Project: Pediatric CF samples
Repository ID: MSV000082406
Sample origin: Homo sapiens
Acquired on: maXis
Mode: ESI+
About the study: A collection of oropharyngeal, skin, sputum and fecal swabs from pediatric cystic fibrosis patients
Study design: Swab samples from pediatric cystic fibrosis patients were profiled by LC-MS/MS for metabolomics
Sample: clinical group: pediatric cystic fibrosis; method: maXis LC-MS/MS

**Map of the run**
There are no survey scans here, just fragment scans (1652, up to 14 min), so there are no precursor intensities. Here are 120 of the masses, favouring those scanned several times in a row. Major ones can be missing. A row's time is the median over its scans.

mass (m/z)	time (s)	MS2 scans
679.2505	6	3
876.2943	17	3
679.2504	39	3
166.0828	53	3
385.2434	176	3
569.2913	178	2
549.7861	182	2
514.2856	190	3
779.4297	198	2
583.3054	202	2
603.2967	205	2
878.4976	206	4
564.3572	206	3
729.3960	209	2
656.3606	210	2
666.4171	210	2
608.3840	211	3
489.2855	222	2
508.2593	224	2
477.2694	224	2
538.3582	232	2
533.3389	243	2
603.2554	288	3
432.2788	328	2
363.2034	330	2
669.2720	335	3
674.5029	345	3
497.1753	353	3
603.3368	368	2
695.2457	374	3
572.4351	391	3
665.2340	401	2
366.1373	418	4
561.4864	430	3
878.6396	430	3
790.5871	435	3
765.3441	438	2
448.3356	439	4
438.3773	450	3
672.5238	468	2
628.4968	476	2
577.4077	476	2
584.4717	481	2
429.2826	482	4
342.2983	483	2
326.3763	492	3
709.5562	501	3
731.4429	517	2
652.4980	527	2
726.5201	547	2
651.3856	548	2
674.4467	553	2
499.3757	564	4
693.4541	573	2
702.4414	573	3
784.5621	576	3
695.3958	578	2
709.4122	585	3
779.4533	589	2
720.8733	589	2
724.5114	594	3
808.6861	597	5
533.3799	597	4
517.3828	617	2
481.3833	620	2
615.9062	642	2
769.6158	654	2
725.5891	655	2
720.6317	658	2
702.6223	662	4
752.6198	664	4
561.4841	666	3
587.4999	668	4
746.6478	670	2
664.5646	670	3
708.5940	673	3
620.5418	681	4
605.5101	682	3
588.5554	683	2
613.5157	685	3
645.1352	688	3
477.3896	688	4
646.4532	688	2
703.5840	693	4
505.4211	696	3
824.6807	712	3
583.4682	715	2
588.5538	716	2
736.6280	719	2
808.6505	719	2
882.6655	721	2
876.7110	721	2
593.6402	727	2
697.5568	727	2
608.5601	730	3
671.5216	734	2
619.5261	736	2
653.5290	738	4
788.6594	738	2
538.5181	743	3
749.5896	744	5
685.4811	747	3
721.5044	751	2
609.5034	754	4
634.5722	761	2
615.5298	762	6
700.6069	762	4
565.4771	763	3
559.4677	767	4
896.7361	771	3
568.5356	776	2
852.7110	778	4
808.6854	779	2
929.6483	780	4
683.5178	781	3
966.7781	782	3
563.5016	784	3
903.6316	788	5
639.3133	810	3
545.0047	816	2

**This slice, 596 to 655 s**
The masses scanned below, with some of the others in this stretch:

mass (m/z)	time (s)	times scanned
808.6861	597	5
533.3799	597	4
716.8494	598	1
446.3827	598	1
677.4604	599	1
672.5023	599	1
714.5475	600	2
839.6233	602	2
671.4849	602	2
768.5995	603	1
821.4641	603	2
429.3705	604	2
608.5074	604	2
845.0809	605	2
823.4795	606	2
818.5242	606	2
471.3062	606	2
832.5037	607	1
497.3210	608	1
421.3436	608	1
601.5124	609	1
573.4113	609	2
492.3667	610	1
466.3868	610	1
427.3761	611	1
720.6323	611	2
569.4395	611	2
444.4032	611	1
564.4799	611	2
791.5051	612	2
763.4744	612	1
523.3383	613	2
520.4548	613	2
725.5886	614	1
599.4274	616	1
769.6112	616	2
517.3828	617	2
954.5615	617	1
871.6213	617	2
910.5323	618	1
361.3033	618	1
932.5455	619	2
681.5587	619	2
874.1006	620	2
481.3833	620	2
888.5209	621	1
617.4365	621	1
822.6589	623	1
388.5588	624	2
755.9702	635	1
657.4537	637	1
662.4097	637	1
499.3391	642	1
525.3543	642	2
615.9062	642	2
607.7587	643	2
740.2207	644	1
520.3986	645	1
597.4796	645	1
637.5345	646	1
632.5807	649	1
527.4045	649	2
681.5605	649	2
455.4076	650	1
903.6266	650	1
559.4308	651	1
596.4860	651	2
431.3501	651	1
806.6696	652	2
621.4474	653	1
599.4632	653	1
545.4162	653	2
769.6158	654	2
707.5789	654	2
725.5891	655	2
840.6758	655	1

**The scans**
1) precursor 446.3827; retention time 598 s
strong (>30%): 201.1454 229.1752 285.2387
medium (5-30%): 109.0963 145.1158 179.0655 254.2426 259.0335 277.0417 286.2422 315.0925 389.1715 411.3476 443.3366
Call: Ion formula probably C25H52NO5+. Some main peaks are unassigned, so the spectrum may be mixed.

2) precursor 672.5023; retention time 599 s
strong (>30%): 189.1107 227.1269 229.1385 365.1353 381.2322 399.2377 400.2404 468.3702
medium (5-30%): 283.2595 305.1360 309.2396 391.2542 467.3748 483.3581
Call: No formula scored well. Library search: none.

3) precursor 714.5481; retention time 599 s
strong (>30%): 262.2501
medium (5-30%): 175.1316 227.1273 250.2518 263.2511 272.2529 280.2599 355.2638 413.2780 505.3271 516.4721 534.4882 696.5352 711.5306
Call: Ion formula C40H76NO9+; adduct and structure open. Some main peaks are unassigned, so the spectrum may be mixed.

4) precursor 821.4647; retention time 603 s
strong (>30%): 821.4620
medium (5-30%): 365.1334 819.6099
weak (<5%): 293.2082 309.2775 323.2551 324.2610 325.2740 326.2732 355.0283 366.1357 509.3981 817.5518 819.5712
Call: Ion formula probably C42H70NaO14+. A better scan would help confirm this. Confidence 0.76.
Annotated peaks: m/z 821.4620 C42H70NaO14+ precursor; m/z 509.3981 C34H53O3+; m/z 355.0283 C14H11O11+; m/z 325.2740 C20H37O3+; m/z 323.2551 C18H36NaO3+; m/z 309.2775 C20H37O2+; m/z 293.2082 C16H30NaO3+

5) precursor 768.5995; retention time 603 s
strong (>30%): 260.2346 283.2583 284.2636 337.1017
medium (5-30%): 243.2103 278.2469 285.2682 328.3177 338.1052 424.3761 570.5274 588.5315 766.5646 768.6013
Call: Ion formula probably C44H82NO9+. A better scan would help confirm this.

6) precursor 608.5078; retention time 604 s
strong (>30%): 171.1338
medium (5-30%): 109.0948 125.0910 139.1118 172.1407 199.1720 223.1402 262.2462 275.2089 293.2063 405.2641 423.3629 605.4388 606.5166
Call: Ion formula probably C33H70NO8+. Some main peaks are unassigned, so the spectrum may be mixed.

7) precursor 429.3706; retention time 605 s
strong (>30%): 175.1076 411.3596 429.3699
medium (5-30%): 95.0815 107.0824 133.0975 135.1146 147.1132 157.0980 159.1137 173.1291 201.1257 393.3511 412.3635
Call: Ion formula C29H49O2+; adduct and structure open. A better scan would help confirm this. Some main peaks are unassigned, so the spectrum may be mixed.

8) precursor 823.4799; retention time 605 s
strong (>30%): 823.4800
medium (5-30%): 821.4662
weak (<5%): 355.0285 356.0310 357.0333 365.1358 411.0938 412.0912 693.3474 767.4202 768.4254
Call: Ion formula probably C42H72NaO14+. A better scan would help confirm this.

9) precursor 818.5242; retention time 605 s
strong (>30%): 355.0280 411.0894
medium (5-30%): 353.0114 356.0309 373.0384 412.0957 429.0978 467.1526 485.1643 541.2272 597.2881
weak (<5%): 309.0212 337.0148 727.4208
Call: Ion formula probably C42H76NO14+. This ion alone may not settle the call. Confidence 0.81.
Annotated peaks: m/z 411.0894 C18H19O11+; m/z 373.0384 C14H13O12+; m/z 355.0280 C14H11O11+; m/z 353.0114 C14H9O11+

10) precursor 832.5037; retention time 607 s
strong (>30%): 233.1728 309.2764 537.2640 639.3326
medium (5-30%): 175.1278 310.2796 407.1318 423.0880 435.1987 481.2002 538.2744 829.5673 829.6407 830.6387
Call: Ion formula probably C42H74NO15+.

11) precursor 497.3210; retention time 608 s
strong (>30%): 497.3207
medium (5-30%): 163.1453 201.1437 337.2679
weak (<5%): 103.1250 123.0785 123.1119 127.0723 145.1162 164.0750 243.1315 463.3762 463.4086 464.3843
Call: Ion formula probably C29H46NaO5+. This ion alone may not settle the call.

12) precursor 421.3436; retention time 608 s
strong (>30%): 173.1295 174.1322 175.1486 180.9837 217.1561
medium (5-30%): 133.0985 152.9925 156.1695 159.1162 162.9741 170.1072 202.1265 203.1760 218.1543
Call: Ion formula probably C30H45O+. A better scan would help confirm this. Some main peaks are unassigned, so the spectrum may be mixed.

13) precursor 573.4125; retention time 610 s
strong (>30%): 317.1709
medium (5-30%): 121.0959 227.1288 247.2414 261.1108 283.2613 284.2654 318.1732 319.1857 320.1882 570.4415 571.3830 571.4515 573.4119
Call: Ion formula probably C35H57O6+. Some main peaks are unassigned, so the spectrum may be mixed.

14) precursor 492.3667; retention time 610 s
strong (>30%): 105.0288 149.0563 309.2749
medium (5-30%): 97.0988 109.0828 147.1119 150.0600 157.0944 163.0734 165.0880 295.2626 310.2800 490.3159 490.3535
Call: Ion formula C29H50NO5+; adduct and structure open. A better scan would help confirm this. Some main peaks are unassigned, so the spectrum may be mixed.

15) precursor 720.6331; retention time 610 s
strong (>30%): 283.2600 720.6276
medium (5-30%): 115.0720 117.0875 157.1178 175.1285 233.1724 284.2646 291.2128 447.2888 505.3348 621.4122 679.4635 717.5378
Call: Ion formula probably C41H86NO8+. A better scan would help confirm this. Some main peaks are unassigned, so the spectrum may be mixed.

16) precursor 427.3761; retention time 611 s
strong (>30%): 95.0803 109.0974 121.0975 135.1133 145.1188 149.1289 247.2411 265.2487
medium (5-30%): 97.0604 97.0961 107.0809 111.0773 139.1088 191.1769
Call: Ion formula C26H51O4+; adduct and structure open. Some main peaks are unassigned, so the spectrum may be mixed.

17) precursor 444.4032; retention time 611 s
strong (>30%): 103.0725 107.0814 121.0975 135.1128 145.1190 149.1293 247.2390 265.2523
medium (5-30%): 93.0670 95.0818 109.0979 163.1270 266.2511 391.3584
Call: Small ions: 107.0814 C3H11N2O2+. No formula scored well. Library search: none.

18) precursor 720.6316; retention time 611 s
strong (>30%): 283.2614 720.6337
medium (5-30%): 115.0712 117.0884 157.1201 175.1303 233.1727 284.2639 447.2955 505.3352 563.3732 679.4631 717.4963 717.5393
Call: Ion formula probably C41H86NO8+. A better scan would help confirm this.

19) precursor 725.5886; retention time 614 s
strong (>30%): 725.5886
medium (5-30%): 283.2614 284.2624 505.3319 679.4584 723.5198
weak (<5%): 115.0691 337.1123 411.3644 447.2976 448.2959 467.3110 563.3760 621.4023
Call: Ion formula probably C41H82NaO8+. This ion alone may not settle the call.

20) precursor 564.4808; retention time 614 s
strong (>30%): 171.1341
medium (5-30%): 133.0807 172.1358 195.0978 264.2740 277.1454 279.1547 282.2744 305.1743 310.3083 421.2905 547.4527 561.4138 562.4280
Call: Ion formula probably C31H66NO7+. Some main peaks are unassigned, so the spectrum may be mixed.

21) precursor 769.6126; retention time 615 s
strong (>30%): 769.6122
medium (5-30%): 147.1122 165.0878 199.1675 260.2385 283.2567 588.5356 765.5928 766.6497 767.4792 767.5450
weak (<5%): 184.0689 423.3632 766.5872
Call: Ion formula probably C43H86NaO9+. This ion alone may not settle the call.

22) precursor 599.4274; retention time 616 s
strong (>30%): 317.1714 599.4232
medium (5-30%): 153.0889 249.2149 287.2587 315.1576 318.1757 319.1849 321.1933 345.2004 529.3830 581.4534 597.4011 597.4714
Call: Ion formula probably C35H60NaO6+. Confidence 0.60.
Annotated peaks: m/z 599.4232 C35H60NaO6+ precursor; m/z 529.3830 C31H54NaO5+; m/z 317.1714 C17H26NaO4+; m/z 315.1576 C19H23O4+; m/z 287.2587 C17H35O3+; m/z 153.0889 C7H14NaO2+

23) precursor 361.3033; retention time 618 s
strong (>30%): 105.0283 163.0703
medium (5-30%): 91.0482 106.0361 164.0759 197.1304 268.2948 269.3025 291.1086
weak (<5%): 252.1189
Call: Tentative formulas, best first: C19H41N2O4+ 0.12. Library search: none.

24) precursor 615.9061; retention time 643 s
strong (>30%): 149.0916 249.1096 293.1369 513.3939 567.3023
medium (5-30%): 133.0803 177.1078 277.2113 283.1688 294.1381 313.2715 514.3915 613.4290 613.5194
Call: Small ions: 149.0916 C5H13N2O3+. No formula scored well. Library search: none.

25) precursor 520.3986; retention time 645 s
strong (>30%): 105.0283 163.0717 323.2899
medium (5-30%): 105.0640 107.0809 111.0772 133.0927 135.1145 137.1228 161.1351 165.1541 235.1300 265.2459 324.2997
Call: Ion formula probably C31H54NO5+. Some main peaks are unassigned, so the spectrum may be mixed.

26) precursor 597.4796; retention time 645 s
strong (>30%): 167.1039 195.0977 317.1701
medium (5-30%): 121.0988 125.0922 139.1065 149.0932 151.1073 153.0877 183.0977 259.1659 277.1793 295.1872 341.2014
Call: Small ions: 151.1073 C5H15N2O3+. No formula scored well. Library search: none.

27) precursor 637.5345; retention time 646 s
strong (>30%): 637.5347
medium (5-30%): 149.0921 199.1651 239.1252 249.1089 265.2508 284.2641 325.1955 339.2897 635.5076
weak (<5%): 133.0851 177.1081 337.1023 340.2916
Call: Ion formula probably C39H73O6+. A better scan would help confirm this.

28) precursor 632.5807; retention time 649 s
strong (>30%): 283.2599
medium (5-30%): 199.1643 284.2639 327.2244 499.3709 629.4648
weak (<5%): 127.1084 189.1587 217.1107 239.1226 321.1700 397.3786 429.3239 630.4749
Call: Ion formula probably C37H78NO6+. Some main peaks are unassigned, so the spectrum may be mixed.

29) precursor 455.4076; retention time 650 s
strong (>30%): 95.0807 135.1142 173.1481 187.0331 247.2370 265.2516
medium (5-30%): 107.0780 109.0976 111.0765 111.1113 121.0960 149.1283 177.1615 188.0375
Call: Small ions: 149.1283 C6H17N2O2+, 121.0960 C4H13N2O2+. No formula scored well. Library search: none.

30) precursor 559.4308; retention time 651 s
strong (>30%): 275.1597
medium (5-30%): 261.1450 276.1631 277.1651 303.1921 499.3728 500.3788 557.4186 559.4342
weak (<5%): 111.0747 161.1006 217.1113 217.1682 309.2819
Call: Ion formula probably C33H60NaO5+. Confidence 0.77.
Annotated peaks: m/z 559.4342 C33H60NaO5+ precursor; m/z 499.3728 C30H52NaO4+; m/z 303.1921 C17H28NaO3+; m/z 275.1597 C15H24NaO3+; m/z 261.1450 C14H22NaO3+

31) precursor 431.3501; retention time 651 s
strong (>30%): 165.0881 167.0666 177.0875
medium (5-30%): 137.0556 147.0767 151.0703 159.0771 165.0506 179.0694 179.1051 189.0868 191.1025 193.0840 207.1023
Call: Ion formula probably C28H47O3+. A better scan would help confirm this. Some main peaks are unassigned, so the spectrum may be mixed.

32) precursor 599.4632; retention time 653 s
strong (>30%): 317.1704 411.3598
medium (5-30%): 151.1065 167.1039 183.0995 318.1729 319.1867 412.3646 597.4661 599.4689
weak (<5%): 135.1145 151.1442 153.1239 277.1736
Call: Ion formula probably C38H63O5+. A better scan would help confirm this. Some main peaks are unassigned, so the spectrum may be mixed.

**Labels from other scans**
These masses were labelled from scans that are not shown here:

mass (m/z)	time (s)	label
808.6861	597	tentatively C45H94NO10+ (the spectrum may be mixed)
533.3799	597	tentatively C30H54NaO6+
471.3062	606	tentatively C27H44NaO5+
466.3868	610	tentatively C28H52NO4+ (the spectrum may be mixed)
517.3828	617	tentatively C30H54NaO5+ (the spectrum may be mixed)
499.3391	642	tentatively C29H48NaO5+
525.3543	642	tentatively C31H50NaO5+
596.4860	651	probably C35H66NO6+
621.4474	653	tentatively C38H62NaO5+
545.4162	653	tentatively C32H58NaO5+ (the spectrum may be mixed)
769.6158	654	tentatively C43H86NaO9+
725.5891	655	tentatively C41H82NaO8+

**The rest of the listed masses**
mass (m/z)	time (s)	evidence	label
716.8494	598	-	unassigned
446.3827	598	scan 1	tentatively C25H52NO5+ (the spectrum may be mixed)
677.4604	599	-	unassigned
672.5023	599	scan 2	unassigned
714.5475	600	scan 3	probably C40H76NO9+ (the spectrum may be mixed)
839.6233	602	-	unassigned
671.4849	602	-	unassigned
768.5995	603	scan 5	tentatively C44H82NO9+
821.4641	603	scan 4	tentatively C42H70NaO14+
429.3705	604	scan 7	probably C29H49O2+ (the spectrum may be mixed)
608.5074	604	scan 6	tentatively C33H70NO8+ (the spectrum may be mixed), in a PEG-type series, so probably a contaminant
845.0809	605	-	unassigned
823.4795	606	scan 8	tentatively C42H72NaO14+
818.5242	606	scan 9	tentatively C42H76NO14+
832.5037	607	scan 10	tentatively C42H74NO15+
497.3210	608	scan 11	tentatively C29H46NaO5+
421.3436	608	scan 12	tentatively C30H45O+ (the spectrum may be mixed)
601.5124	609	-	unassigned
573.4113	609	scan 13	tentatively C35H57O6+ (the spectrum may be mixed)
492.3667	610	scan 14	probably C29H50NO5+ (the spectrum may be mixed)
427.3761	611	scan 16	probably C26H51O4+ (the spectrum may be mixed)
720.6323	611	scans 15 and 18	tentatively C41H86NO8+ (the spectrum may be mixed)
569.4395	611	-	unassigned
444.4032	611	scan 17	unassigned
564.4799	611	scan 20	tentatively C31H66NO7+ (the spectrum may be mixed), in a PEG-type series, so probably a contaminant
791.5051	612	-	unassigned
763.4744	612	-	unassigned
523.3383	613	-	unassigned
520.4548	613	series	likely an ethoxylated polymer, in a series 44.026 Da apart in neutral mass
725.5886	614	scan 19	tentatively C41H82NaO8+
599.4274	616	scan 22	tentatively C35H60NaO6+
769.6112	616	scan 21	tentatively C43H86NaO9+
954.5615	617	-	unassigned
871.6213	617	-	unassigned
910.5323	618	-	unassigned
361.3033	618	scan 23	unassigned
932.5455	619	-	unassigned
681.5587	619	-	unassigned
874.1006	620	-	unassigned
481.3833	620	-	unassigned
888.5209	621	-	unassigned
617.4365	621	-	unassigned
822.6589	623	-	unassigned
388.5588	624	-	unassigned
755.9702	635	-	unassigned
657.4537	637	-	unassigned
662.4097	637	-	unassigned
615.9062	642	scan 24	unassigned
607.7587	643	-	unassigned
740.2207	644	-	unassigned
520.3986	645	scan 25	tentatively C31H54NO5+ (the spectrum may be mixed)
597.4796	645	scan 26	unassigned
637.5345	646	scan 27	tentatively C39H73O6+
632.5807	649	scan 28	tentatively C37H78NO6+ (the spectrum may be mixed)
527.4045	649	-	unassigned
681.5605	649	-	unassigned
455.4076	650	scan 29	unassigned
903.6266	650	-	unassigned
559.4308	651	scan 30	tentatively C33H60NaO5+
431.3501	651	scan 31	tentatively C28H47O3+ (the spectrum may be mixed)
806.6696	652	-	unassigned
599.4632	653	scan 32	tentatively C38H63O5+ (the spectrum may be mixed)
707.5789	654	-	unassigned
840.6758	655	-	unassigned